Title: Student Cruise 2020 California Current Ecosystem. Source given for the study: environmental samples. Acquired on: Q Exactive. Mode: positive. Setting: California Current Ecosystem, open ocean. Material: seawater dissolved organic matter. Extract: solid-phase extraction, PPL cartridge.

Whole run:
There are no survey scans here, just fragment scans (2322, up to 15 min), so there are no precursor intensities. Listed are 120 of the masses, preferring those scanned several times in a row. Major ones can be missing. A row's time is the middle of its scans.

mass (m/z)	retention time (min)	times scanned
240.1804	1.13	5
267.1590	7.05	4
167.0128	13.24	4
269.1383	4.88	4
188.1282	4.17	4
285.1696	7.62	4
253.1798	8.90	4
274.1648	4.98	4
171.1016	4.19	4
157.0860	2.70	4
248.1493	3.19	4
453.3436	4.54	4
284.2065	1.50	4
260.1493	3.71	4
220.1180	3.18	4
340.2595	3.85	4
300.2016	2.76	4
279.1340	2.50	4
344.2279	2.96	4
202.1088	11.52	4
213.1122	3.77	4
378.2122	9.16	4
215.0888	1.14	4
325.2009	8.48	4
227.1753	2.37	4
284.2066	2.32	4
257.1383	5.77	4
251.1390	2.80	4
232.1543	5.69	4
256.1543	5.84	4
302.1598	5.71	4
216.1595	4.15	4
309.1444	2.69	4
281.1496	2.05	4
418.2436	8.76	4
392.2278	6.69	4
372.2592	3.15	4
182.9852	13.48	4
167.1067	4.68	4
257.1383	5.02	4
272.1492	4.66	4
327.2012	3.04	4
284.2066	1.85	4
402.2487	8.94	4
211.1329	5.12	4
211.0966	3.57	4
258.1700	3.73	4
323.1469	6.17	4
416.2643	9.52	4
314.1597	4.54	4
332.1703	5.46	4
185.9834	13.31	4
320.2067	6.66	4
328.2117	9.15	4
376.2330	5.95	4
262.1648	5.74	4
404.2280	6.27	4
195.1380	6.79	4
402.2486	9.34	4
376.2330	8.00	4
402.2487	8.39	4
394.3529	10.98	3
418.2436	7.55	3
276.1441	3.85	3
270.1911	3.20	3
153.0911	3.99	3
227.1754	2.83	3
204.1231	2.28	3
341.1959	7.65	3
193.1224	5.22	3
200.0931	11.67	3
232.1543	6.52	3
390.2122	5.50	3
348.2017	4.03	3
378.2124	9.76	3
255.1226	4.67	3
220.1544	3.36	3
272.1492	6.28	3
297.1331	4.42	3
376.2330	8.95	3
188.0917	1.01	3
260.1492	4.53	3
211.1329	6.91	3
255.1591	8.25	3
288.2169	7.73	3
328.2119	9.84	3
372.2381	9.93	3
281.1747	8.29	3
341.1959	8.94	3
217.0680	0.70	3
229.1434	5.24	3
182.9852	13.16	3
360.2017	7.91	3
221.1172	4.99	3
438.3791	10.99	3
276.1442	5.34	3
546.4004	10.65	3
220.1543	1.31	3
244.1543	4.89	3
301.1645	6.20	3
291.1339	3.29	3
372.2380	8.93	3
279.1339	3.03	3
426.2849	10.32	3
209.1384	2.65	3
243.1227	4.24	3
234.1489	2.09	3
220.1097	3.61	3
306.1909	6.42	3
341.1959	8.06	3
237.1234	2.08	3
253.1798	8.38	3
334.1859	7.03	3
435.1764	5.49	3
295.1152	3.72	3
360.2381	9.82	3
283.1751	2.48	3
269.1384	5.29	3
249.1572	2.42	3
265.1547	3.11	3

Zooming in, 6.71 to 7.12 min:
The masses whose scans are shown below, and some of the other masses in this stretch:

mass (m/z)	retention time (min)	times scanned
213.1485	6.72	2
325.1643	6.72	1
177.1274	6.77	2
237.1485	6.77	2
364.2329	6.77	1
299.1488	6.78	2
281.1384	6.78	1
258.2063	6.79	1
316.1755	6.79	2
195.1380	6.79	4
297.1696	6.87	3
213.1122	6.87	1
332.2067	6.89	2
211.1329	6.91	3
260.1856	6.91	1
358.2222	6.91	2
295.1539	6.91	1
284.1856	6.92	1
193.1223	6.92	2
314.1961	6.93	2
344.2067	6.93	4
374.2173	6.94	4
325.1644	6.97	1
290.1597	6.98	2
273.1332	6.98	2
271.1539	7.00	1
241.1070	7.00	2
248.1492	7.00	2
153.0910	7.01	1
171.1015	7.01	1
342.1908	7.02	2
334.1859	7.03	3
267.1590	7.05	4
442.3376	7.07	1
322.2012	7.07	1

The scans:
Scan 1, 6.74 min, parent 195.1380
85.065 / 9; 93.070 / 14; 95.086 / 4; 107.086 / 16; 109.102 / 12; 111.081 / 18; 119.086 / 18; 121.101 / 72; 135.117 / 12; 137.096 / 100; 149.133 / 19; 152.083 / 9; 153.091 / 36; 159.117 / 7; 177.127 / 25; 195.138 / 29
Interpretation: Composition C12H19O2+; not identified further. (p = 1.00).
Peak assignments: 85.065 C5H9O+ loss of C7H10O; 93.070 C7H9+ loss of C5H10O2; 107.086 C8H11+ loss of C4H8O2; 109.102 C8H13+ loss of C4H6O2; 111.081 C7H11O+ loss of C5H8O; 119.086 C9H11+ loss of C3H8O2; 135.117 C10H15+ loss of C2H4O2; 149.133 C11H17+ loss of CH2O2; 153.091 C9H13O2+ loss of C3H6; 159.117 C12H15+ loss of 2 H2O; 177.127 C12H17O+ loss of H2O; 195.138 C12H19O2+ (precursor)

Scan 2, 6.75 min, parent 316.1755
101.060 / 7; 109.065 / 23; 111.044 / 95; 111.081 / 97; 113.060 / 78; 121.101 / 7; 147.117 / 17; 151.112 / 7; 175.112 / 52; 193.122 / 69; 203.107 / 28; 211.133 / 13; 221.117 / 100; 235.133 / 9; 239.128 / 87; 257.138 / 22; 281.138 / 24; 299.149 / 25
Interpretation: C15H26NO6+; most likely C15H22O6 as [M+NH4]+. No structure assigned. (p = 0.99).
Peak assignments: 101.060 C5H9O2+; 109.065 C7H9O+; 111.044 C6H7O2+; 111.081 C7H11O+; 113.060 C6H9O2+; 147.117 C11H15+ loss of C4H11NO6; 151.112 C10H15O+ loss of C5H11NO5; 175.112 C12H15O+; 193.122 C12H17O2+ loss of C3H9NO4; 203.107 C13H15O2+; 211.133 C12H19O3+ loss of C3H7NO3; 221.117 C13H17O3+; 235.133 C14H19O3+

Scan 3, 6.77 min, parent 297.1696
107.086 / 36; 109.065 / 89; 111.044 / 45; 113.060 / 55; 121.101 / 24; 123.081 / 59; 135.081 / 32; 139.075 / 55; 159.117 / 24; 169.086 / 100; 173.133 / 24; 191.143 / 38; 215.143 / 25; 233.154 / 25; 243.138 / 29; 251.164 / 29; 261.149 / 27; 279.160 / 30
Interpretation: Composition C16H25O5+; not identified further. (p = 0.96).
Peak assignments: 107.086 C8H11+ loss of C8H14O5; 109.065 C7H9O+ loss of C9H16O4; 111.044 C6H7O2+ loss of C10H18O3; 113.060 C6H9O2+ loss of C10H16O3; 135.081 C9H11O+ loss of C7H14O4; 139.075 C8H11O2+ loss of C8H14O3; 159.117 C12H15+ loss of C4H10O5; 169.086 C9H13O3+ loss of C7H12O2; 173.133 C13H17+ loss of C3H8O5; 191.143 C13H19O+ loss of C3H6O4; 215.143 C15H19O+; 233.154 C15H21O2+ loss of CH2O2 + H2O; 243.138 C16H19O2+ loss of 3 H2O; 261.149 C16H21O3+ loss of 2 H2O; 279.160 C16H23O4+ loss of H2O

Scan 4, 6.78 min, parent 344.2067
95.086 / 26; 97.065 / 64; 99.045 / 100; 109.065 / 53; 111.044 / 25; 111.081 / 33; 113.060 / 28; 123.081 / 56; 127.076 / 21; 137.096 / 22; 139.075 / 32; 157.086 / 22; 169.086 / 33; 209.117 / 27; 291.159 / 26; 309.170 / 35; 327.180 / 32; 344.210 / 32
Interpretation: C17H30NO6+; most likely C17H26O6 as [M+NH4]+. No structure assigned. (p = 0.90).
Peak assignments: 95.086 C7H11+; 97.065 C6H9O+; 99.045 C5H7O2+; 109.065 C7H9O+; 111.044 C6H7O2+; 111.081 C7H11O+; 113.060 C6H9O2+; 127.076 C7H11O2+; 139.075 C8H11O2+; 157.086 C8H13O3+ loss of C9H17NO3; 169.086 C9H13O3+ loss of C8H17NO3; 209.117 C12H17O3+ loss of C5H13NO3; 344.210 C17H30NO6+ (precursor)

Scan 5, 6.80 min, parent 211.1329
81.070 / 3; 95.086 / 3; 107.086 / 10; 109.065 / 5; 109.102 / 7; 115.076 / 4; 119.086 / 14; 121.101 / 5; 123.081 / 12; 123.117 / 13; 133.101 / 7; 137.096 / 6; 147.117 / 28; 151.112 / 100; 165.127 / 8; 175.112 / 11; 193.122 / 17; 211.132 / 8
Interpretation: C12H19O3+; most likely C12H18O3 as [M+H]+. No structure assigned. (p = 0.90).
Ranked candidates for C12H18O3 [M+H]+: Jasmonic acid, CCC=CCC1C(=O)CCC1CC(=O)O 0.21; CCCc1oc(CCC(=O)O)c(C)c1C (in silico) 0.09; none of these 0.70
Peak assignments: 107.086 C8H11+ loss of C4H8O3; 109.065 C7H9O+ loss of C5H10O2; 109.102 C8H13+ loss of C4H6O3; 115.076 C6H11O2+ loss of C6H8O; 119.086 C9H11+ loss of C3H8O3; 123.117 C9H15+ loss of C3H4O3; 133.101 C10H13+ loss of C2H6O3; 147.117 C11H15+ loss of CH2O2 + H2O; 151.112 C10H15O+ loss of C2H4O2; 165.127 C11H17O+ loss of CH2O2; 175.112 C12H15O+ loss of 2 H2O; 193.122 C12H17O2+ loss of H2O; 211.132 C12H19O3+ (precursor)

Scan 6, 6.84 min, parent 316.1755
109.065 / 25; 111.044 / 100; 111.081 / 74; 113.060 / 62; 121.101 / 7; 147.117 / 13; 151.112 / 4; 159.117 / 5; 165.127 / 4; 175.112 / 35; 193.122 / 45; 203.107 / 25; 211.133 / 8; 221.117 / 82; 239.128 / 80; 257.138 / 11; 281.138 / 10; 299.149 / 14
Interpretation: C15H26NO6+; most likely C15H22O6 as [M+NH4]+. No structure assigned. (p = 0.99).
Peak assignments: 109.065 C7H9O+; 111.044 C6H7O2+; 111.081 C7H11O+; 113.060 C6H9O2+; 147.117 C11H15+ loss of C4H11NO6; 151.112 C10H15O+ loss of C5H11NO5; 159.117 C12H15+; 175.112 C12H15O+; 193.122 C12H17O2+ loss of C3H9NO4; 203.107 C13H15O2+; 211.133 C12H19O3+ loss of C3H7NO3; 221.117 C13H17O3+; 281.138 C15H21O5+ loss of H2O + NH3

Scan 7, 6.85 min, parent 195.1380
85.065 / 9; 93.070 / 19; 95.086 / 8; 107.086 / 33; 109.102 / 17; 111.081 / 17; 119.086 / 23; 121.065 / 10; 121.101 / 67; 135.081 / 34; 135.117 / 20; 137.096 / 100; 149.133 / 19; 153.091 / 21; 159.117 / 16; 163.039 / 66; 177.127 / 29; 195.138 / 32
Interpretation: Composition C12H19O2+; not identified further. (p = 1.00).
Peak assignments: 85.065 C5H9O+ loss of C7H10O; 93.070 C7H9+ loss of C5H10O2; 95.086 C7H11+ loss of C5H8O2; 107.086 C8H11+ loss of C4H8O2; 109.102 C8H13+ loss of C4H6O2; 111.081 C7H11O+ loss of C5H8O; 119.086 C9H11+ loss of C3H8O2; 121.065 C8H9O+ loss of C4H10O; 135.081 C9H11O+ loss of C3H8O; 135.117 C10H15+ loss of C2H4O2; 149.133 C11H17+ loss of CH2O2; 153.091 C9H13O2+ loss of C3H6; 159.117 C12H15+ loss of 2 H2O; 177.127 C12H17O+ loss of H2O; 195.138 C12H19O2+ (precursor)

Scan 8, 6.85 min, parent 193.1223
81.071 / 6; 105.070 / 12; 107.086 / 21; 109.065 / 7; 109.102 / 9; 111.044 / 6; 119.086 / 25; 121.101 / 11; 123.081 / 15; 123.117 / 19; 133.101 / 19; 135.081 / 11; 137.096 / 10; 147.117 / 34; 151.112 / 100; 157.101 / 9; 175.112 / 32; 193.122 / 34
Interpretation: Appears at about the same time as scan 5, and together they fit one molecule, C12H18O3, as [M+H]+ there and [M+H-H2O]+ here. That would make the ion C12H17O2+.
Peak assignments: 81.071 C6H9+ loss of C6H8O2; 105.070 C8H9+ loss of C4H8O2; 107.086 C8H11+ loss of C4H6O2; 109.065 C7H9O+ loss of C5H8O; 109.102 C8H13+ loss of C4H4O2; 111.044 C6H7O2+ loss of C6H10; 119.086 C9H11+ loss of C3H6O2; 123.117 C9H15+ loss of C3H2O2; 133.101 C10H13+ loss of C2H4O2; 135.081 C9H11O+ loss of C3H6O; 147.117 C11H15+ loss of CH2O2; 151.112 C10H15O+ loss of C2H2O; 157.101 C12H13+ loss of 2 H2O; 175.112 C12H15O+ loss of H2O; 193.122 C12H17O2+ (precursor)

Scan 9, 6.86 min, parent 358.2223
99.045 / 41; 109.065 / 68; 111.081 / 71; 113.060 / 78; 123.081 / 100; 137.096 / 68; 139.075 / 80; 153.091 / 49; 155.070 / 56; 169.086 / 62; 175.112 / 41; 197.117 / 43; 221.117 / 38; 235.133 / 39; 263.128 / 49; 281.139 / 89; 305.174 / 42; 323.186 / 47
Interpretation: C18H32NO6+; most likely C18H28O6 as [M+NH4]+. No structure assigned. (p = 0.93).
Peak assignments: 99.045 C5H7O2+; 109.065 C7H9O+; 111.081 C7H11O+; 113.060 C6H9O2+; 139.075 C8H11O2+; 153.091 C9H13O2+; 155.070 C8H11O3+; 169.086 C9H13O3+ loss of C9H19NO3; 175.112 C12H15O+; 197.117 C11H17O3+ loss of C7H15NO3; 263.128 C15H19O4+; 281.139 C15H21O5+; 323.186 C18H27O5+ loss of H2O + NH3

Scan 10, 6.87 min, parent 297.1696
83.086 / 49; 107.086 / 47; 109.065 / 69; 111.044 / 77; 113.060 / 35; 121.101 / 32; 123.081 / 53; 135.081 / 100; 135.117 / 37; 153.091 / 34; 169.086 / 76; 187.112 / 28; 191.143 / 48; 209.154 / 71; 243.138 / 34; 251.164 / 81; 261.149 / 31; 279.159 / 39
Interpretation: Composition C16H25O5+; not identified further. (p = 0.99).
Peak assignments: 83.086 C6H11+; 107.086 C8H11+ loss of C8H14O5; 109.065 C7H9O+ loss of C9H16O4; 111.044 C6H7O2+ loss of C10H18O3; 113.060 C6H9O2+ loss of C10H16O3; 135.081 C9H11O+ loss of C7H14O4; 135.117 C10H15+ loss of C6H10O5; 153.091 C9H13O2+ loss of C7H12O3; 169.086 C9H13O3+ loss of C7H12O2; 187.112 C13H15O+; 191.143 C13H19O+ loss of C3H6O4; 209.154 C13H21O2+ loss of C3H4O3; 243.138 C16H19O2+ loss of 3 H2O; 251.164 C15H23O3+ loss of CH2O2; 261.149 C16H21O3+ loss of 2 H2O; 279.159 C16H23O4+ loss of H2O

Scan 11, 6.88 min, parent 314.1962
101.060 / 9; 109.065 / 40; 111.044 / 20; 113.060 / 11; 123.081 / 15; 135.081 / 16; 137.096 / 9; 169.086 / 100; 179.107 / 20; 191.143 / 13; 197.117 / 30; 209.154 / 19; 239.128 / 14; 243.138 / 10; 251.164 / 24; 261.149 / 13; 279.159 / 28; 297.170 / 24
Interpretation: C16H28NO5+; most likely C16H24O5 as [M+NH4]+. No structure assigned. (p = 0.98).
Peak assignments: 101.060 C5H9O2+; 109.065 C7H9O+; 111.044 C6H7O2+; 113.060 C6H9O2+; 135.081 C9H11O+ loss of C7H17NO4; 169.086 C9H13O3+ loss of C7H15NO2; 179.107 C11H15O2+ loss of C5H13NO3; 191.143 C13H19O+ loss of C3H9NO4; 197.117 C11H17O3+ loss of C5H11NO2; 209.154 C13H21O2+ loss of C3H7NO3; 239.128 C13H19O4+ loss of C3H9NO; 243.138 C16H19O2+; 251.164 C15H23O3+ loss of CH5NO2; 261.149 C16H21O3+ loss of 2 H2O + NH3

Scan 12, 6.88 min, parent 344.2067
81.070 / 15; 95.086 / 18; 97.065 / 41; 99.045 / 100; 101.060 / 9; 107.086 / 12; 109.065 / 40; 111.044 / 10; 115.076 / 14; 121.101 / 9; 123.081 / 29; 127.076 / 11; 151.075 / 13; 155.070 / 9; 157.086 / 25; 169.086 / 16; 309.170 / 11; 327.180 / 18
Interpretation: C17H30NO6+; most likely C17H26O6 as [M+NH4]+. No structure assigned. (p = 0.89).
Peak assignments: 81.070 C6H9+; 95.086 C7H11+; 97.065 C6H9O+; 99.045 C5H7O2+; 101.060 C5H9O2+; 107.086 C8H11+; 109.065 C7H9O+; 111.044 C6H7O2+; 115.076 C6H11O2+; 127.076 C7H11O2+; 151.075 C9H11O2+ loss of C8H19NO4; 155.070 C8H11O3+ loss of C9H19NO3; 157.086 C8H13O3+ loss of C9H17NO3; 169.086 C9H13O3+ loss of C8H17NO3

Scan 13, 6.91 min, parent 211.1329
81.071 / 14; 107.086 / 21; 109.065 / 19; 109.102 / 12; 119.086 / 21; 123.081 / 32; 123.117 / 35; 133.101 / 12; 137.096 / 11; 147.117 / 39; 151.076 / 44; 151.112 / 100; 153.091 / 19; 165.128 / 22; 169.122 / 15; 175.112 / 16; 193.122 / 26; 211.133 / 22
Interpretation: Composition C12H19O3+; not identified further. (p = 1.00).
Peak assignments: 81.071 C6H9+ loss of C6H10O3; 107.086 C8H11+ loss of C4H8O3; 109.065 C7H9O+ loss of C5H10O2; 109.102 C8H13+ loss of C4H6O3; 119.086 C9H11+ loss of C3H8O3; 123.117 C9H15+ loss of C3H4O3; 133.101 C10H13+ loss of C2H6O3; 147.117 C11H15+ loss of CH2O2 + H2O; 151.076 C9H11O2+ loss of C3H8O; 151.112 C10H15O+ loss of C2H4O2; 153.091 C9H13O2+ loss of C3H6O; 165.128 C11H17O+ loss of CH2O2; 169.122 C10H17O2+ loss of C2H2O; 175.112 C12H15O+ loss of 2 H2O; 193.122 C12H17O2+ loss of H2O; 211.133 C12H19O3+ (precursor)

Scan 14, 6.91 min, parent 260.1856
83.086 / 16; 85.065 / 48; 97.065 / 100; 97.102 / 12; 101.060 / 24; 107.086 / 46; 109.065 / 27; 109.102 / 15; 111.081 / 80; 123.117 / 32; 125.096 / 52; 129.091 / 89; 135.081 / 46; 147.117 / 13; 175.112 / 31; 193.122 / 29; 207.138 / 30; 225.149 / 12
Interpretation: C13H26NO4+; most likely C13H22O4 as [M+NH4]+. No structure assigned. (p = 0.96).
Peak assignments: 83.086 C6H11+ loss of C7H15NO4; 85.065 C5H9O+ loss of C8H17NO3; 97.065 C6H9O+ loss of C7H17NO3; 97.102 C7H13+ loss of C6H13NO4; 101.060 C5H9O2+ loss of C8H17NO2; 107.086 C8H11+; 109.065 C7H9O+; 109.102 C8H13+ loss of C5H13NO4; 111.081 C7H11O+ loss of C6H15NO3; 123.117 C9H15+ loss of C4H11NO4; 125.096 C8H13O+ loss of C5H13NO3; 129.091 C7H13O2+ loss of C6H13NO2; 135.081 C9H11O+; 147.117 C11H15+; 175.112 C12H15O+; 193.122 C12H17O2+; 207.138 C13H19O2+ loss of 2 H2O + NH3; 225.149 C13H21O3+ loss of H2O + NH3

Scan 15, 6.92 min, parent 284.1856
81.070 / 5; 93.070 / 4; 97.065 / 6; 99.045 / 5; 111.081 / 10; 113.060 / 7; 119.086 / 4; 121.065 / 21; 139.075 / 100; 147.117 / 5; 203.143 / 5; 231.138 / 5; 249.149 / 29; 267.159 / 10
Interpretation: C15H26NO4+; most likely C15H22O4 as [M+NH4]+. No structure assigned. (p = 0.95).
Peak assignments: 81.070 C6H9+; 93.070 C7H9+ loss of C8H17NO4; 97.065 C6H9O+ loss of C9H17NO3; 99.045 C5H7O2+ loss of C10H19NO2; 111.081 C7H11O+ loss of C8H15NO3; 113.060 C6H9O2+ loss of C9H17NO2; 119.086 C9H11+ loss of C6H15NO4; 121.065 C8H9O+ loss of C7H17NO3; 139.075 C8H11O2+ loss of C7H15NO2; 147.117 C11H15+ loss of C4H11NO4; 203.143 C14H19O+; 231.138 C15H19O2+ loss of 2 H2O + NH3; 249.149 C15H21O3+ loss of H2O + NH3; 267.159 C15H23O4+ loss of NH3

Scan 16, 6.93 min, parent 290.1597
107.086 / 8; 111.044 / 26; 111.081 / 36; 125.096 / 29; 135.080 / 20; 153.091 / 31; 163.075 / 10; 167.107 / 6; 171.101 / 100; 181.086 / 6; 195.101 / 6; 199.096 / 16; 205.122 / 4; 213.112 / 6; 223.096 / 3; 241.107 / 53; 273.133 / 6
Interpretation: C13H24NO6+; most likely C13H20O6 as [M+NH4]+. No structure assigned. (p = 1.00).
Peak assignments: 107.086 C8H11+ loss of C5H13NO6; 111.044 C6H7O2+ loss of C7H17NO4; 111.081 C7H11O+ loss of C6H13NO5; 125.096 C8H13O+ loss of C5H11NO5; 135.080 C9H11O+; 153.091 C9H13O2+ loss of C4H11NO4; 163.075 C10H11O2+; 167.107 C10H15O2+ loss of C3H9NO4; 171.101 C9H15O3+ loss of C4H9NO3; 181.086 C10H13O3+; 195.101 C11H15O3+; 199.096 C10H15O4+ loss of C3H9NO2

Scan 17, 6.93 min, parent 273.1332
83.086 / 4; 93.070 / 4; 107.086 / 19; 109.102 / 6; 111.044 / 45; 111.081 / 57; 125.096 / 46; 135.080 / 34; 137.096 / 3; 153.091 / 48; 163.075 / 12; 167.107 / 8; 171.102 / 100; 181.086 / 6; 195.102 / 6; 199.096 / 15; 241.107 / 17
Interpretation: C13H21O6+; most likely C13H20O6 as [M+H]+. No structure assigned. (p = 0.93).
Peak assignments: 83.086 C6H11+ loss of C7H10O6; 107.086 C8H11+ loss of C5H10O6; 109.102 C8H13+ loss of C5H8O6; 111.044 C6H7O2+ loss of C7H14O4; 111.081 C7H11O+ loss of C6H10O5; 125.096 C8H13O+ loss of C5H8O5; 135.080 C9H11O+ loss of C4H10O5; 153.091 C9H13O2+ loss of C4H8O4; 163.075 C10H11O2+; 167.107 C10H15O2+ loss of C3H6O4; 171.102 C9H15O3+ loss of C4H6O3; 181.086 C10H13O3+ loss of C3H8O3; 195.102 C11H15O3+ loss of C2H6O3; 199.096 C10H15O4+ loss of C3H6O2; 241.107 C12H17O5+ loss of CH4O

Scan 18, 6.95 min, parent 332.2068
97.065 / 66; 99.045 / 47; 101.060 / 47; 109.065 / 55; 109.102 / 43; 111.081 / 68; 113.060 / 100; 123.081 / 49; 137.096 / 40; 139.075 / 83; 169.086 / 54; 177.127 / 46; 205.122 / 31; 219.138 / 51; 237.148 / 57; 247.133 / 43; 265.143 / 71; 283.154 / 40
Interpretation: C16H30NO6+; most likely C16H26O6 as [M+NH4]+. No structure assigned. (p = 0.98).
Peak assignments: 97.065 C6H9O+; 99.045 C5H7O2+; 101.060 C5H9O2+; 109.065 C7H9O+; 109.102 C8H13+; 111.081 C7H11O+; 113.060 C6H9O2+; 139.075 C8H11O2+ loss of C8H19NO4; 169.086 C9H13O3+ loss of C7H17NO3; 177.127 C12H17O+; 205.122 C13H17O2+; 219.138 C14H19O2+; 247.133 C15H19O3+; 283.154 C15H23O5+

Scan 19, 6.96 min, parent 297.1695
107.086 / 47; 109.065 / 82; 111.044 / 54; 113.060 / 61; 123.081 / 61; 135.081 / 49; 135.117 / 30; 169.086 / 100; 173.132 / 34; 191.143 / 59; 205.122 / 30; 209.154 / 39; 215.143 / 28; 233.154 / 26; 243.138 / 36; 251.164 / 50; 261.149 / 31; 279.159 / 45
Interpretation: Composition C16H25O5+; not identified further. (p = 0.99).
Peak assignments: 107.086 C8H11+ loss of C8H14O5; 109.065 C7H9O+ loss of C9H16O4; 111.044 C6H7O2+ loss of C10H18O3; 113.060 C6H9O2+ loss of C10H16O3; 135.081 C9H11O+ loss of C7H14O4; 135.117 C10H15+ loss of C6H10O5; 169.086 C9H13O3+ loss of C7H12O2; 173.132 C13H17+ loss of C3H8O5; 191.143 C13H19O+ loss of C3H6O4; 205.122 C13H17O2+ loss of C3H8O3; 209.154 C13H21O2+ loss of C3H4O3; 215.143 C15H19O+; 233.154 C15H21O2+ loss of CH2O2 + H2O; 243.138 C16H19O2+ loss of 3 H2O; 251.164 C15H23O3+ loss of CH2O2; 261.149 C16H21O3+ loss of 2 H2O

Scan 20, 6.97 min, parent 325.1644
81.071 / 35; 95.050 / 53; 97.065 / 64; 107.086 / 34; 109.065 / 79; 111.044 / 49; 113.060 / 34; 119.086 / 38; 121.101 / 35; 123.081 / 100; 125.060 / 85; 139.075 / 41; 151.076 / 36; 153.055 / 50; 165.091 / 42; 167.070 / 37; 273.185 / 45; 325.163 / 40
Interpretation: Composition C17H25O6+; not identified further. (p = 0.96).
Peak assignments: 81.071 C6H9+; 95.050 C6H7O+; 97.065 C6H9O+; 107.086 C8H11+; 109.065 C7H9O+; 111.044 C6H7O2+; 113.060 C6H9O2+; 119.086 C9H11+; 125.060 C7H9O2+; 139.075 C8H11O2+ loss of C9H14O4; 151.076 C9H11O2+ loss of C8H14O4; 153.055 C8H9O3+ loss of C9H16O3; 165.091 C10H13O2+ loss of C7H12O4; 167.070 C9H11O3+ loss of C8H14O3; 325.163 C17H25O6+ (precursor)

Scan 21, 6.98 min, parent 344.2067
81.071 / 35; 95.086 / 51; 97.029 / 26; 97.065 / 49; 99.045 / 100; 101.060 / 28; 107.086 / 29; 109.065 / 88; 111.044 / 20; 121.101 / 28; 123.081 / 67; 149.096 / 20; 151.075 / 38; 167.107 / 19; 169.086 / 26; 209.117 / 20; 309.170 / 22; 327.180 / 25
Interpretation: C17H30NO6+; most likely C17H26O6 as [M+NH4]+. No structure assigned. (p = 0.89).
Peak assignments: 81.071 C6H9+; 95.086 C7H11+; 97.029 C5H5O2+; 97.065 C6H9O+; 99.045 C5H7O2+; 101.060 C5H9O2+; 107.086 C8H11+; 109.065 C7H9O+; 111.044 C6H7O2+; 149.096 C10H13O+ loss of C7H17NO5; 151.075 C9H11O2+ loss of C8H19NO4; 167.107 C10H15O2+ loss of C7H15NO4; 169.086 C9H13O3+ loss of C8H17NO3; 209.117 C12H17O3+ loss of C5H13NO3

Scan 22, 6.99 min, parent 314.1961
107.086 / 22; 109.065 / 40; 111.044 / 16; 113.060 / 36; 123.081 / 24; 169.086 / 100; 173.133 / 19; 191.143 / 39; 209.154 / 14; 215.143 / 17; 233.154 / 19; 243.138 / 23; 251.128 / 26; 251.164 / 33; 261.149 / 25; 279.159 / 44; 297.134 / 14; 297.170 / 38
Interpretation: C16H28NO5+; most likely C16H24O5 as [M+NH4]+. No structure assigned. (p = 0.97).
Peak assignments: 107.086 C8H11+; 109.065 C7H9O+; 111.044 C6H7O2+; 113.060 C6H9O2+; 169.086 C9H13O3+ loss of C7H15NO2; 173.133 C13H17+; 191.143 C13H19O+ loss of C3H9NO4; 209.154 C13H21O2+ loss of C3H7NO3; 215.143 C15H19O+; 233.154 C15H21O2+; 243.138 C16H19O2+; 251.128 C14H19O4+; 251.164 C15H23O3+ loss of CH5NO2; 261.149 C16H21O3+ loss of 2 H2O + NH3

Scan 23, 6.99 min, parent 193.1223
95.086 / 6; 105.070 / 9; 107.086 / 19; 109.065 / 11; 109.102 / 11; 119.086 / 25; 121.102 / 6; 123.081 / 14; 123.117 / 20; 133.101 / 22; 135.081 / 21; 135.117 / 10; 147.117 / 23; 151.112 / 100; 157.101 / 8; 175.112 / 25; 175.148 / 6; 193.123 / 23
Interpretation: Appears at about the same time as scan 5, and together they fit one molecule, C12H18O3, as [M+H]+ there and [M+H-H2O]+ here. The ion is then C12H17O2+.
Peak assignments: 95.086 C7H11+ loss of C5H6O2; 105.070 C8H9+ loss of C4H8O2; 107.086 C8H11+ loss of C4H6O2; 109.065 C7H9O+ loss of C5H8O; 109.102 C8H13+ loss of C4H4O2; 119.086 C9H11+ loss of C3H6O2; 123.117 C9H15+ loss of C3H2O2; 133.101 C10H13+ loss of C2H4O2; 135.081 C9H11O+ loss of C3H6O; 135.117 C10H15+ loss of C2H2O2; 147.117 C11H15+ loss of CH2O2; 151.112 C10H15O+ loss of C2H2O; 157.101 C12H13+ loss of 2 H2O; 175.112 C12H15O+ loss of H2O; 193.123 C12H17O2+ (precursor)

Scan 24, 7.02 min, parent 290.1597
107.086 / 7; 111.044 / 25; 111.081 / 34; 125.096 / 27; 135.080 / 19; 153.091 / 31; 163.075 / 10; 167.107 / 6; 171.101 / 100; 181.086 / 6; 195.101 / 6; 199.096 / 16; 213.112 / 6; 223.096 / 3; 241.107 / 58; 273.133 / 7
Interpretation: C13H24NO6+; most likely C13H20O6 as [M+NH4]+. No structure assigned. (p = 1.00).
Peak assignments: 107.086 C8H11+ loss of C5H13NO6; 111.044 C6H7O2+ loss of C7H17NO4; 111.081 C7H11O+ loss of C6H13NO5; 125.096 C8H13O+ loss of C5H11NO5; 135.080 C9H11O+; 153.091 C9H13O2+ loss of C4H11NO4; 163.075 C10H11O2+; 167.107 C10H15O2+ loss of C3H9NO4; 171.101 C9H15O3+ loss of C4H9NO3; 181.086 C10H13O3+; 195.101 C11H15O3+; 199.096 C10H15O4+ loss of C3H9NO2; 213.112 C11H17O4+ loss of C2H7NO2

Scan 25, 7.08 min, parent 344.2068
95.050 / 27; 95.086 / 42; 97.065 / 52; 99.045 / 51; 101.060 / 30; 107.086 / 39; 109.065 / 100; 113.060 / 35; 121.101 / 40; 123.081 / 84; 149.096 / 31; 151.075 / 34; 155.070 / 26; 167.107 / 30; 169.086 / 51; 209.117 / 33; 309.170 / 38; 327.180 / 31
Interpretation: C17H30NO6+; most likely C17H26O6 as [M+NH4]+. No structure assigned. (p = 0.85).
Peak assignments: 95.050 C6H7O+; 95.086 C7H11+; 97.065 C6H9O+; 99.045 C5H7O2+; 101.060 C5H9O2+; 107.086 C8H11+; 109.065 C7H9O+; 113.060 C6H9O2+; 149.096 C10H13O+ loss of C7H17NO5; 151.075 C9H11O2+ loss of C8H19NO4; 155.070 C8H11O3+ loss of C9H19NO3; 167.107 C10H15O2+ loss of C7H15NO4; 169.086 C9H13O3+ loss of C8H17NO3; 209.117 C12H17O3+ loss of C5H13NO3; 309.170 C17H25O5+ loss of H2O + NH3

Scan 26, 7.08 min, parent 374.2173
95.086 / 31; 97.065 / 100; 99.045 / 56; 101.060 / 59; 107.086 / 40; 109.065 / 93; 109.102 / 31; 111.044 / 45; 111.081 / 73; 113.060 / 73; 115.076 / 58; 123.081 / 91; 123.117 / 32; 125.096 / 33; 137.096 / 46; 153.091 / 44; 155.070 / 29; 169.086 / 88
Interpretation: Composition C18H32NO7+; not identified further. (p = 0.93).
Peak assignments: 95.086 C7H11+; 97.065 C6H9O+; 99.045 C5H7O2+; 101.060 C5H9O2+; 107.086 C8H11+; 109.065 C7H9O+; 109.102 C8H13+; 111.044 C6H7O2+; 111.081 C7H11O+; 113.060 C6H9O2+; 115.076 C6H11O2+; 123.117 C9H15+; 125.096 C8H13O+; 153.091 C9H13O2+; 155.070 C8H11O3+; 169.086 C9H13O3+

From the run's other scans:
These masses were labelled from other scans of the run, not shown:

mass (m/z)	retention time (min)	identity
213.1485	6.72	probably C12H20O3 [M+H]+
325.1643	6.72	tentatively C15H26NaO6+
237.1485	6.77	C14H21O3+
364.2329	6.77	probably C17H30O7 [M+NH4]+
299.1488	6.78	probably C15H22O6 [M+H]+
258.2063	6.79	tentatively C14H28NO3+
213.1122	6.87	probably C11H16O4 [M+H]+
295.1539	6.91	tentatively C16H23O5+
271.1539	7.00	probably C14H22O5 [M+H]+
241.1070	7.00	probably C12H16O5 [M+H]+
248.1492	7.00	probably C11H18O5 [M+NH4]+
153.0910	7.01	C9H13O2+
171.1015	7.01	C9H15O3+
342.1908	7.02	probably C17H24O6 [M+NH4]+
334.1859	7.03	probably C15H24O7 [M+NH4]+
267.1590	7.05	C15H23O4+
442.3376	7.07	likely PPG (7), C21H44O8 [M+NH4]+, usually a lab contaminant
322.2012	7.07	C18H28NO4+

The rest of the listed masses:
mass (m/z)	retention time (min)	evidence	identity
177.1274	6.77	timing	probably [M+H-2H2O]+ of the molecule that gives 213.1485 (C12H20O3)
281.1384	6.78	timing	probably [M+H-H2O]+ of the molecule that gives 299.1488 (C15H22O6)
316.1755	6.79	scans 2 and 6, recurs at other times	probably C15H22O6 [M+NH4]+ (perhaps background, or a peak's tail)
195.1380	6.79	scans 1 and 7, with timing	probably [M+H-H2O]+ of the molecule that gives 213.1485 (C12H20O3)
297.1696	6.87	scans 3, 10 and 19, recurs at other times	C16H25O5+ (perhaps background, or a peak's tail)
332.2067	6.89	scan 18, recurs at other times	probably C16H26O6 [M+NH4]+ (perhaps background, or a peak's tail)
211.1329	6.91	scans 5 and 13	probably C12H18O3 [M+H]+
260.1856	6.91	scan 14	probably C13H22O4 [M+NH4]+
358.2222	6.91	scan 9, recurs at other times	probably C18H28O6 [M+NH4]+ (perhaps background, or a peak's tail)
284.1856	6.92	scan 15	probably C15H22O4 [M+NH4]+
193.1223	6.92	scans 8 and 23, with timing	probably [M+H-H2O]+ of the molecule that gives 211.1329 (C12H18O3)
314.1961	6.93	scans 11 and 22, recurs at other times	probably C16H24O5 [M+NH4]+ (perhaps background, or a peak's tail)
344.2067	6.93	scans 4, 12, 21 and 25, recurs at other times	probably C17H26O6 [M+NH4]+ (perhaps background, or a peak's tail)
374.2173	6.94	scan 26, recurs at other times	C18H32NO7+ (perhaps background, or a peak's tail)
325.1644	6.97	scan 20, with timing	probably [M+H]+ of the molecule that gives 342.1908 (C17H24O6)
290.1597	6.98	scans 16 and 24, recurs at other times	probably C13H20O6 [M+NH4]+ (perhaps background, or a peak's tail)
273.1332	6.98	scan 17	probably C13H20O6 [M+H]+

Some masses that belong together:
- At 6.72 min, 3 masses probably come from one molecule, C12H20O3: 213.1485 [M+H]+, 195.1380 [M+H-H2O]+ and 177.1274 [M+H-2H2O]+.
- At 6.78 min, 2 masses probably come from one molecule, C15H22O6: 299.1488 [M+H]+ and 281.1384 [M+H-H2O]+.
- At 6.91 min, 2 masses probably come from one molecule, C12H18O3: 211.1329 [M+H]+ and 193.1223 [M+H-H2O]+.
- At 7.02 min, 2 masses probably come from one molecule, C17H24O6: 342.1908 [M+NH4]+ and 325.1644 [M+H]+.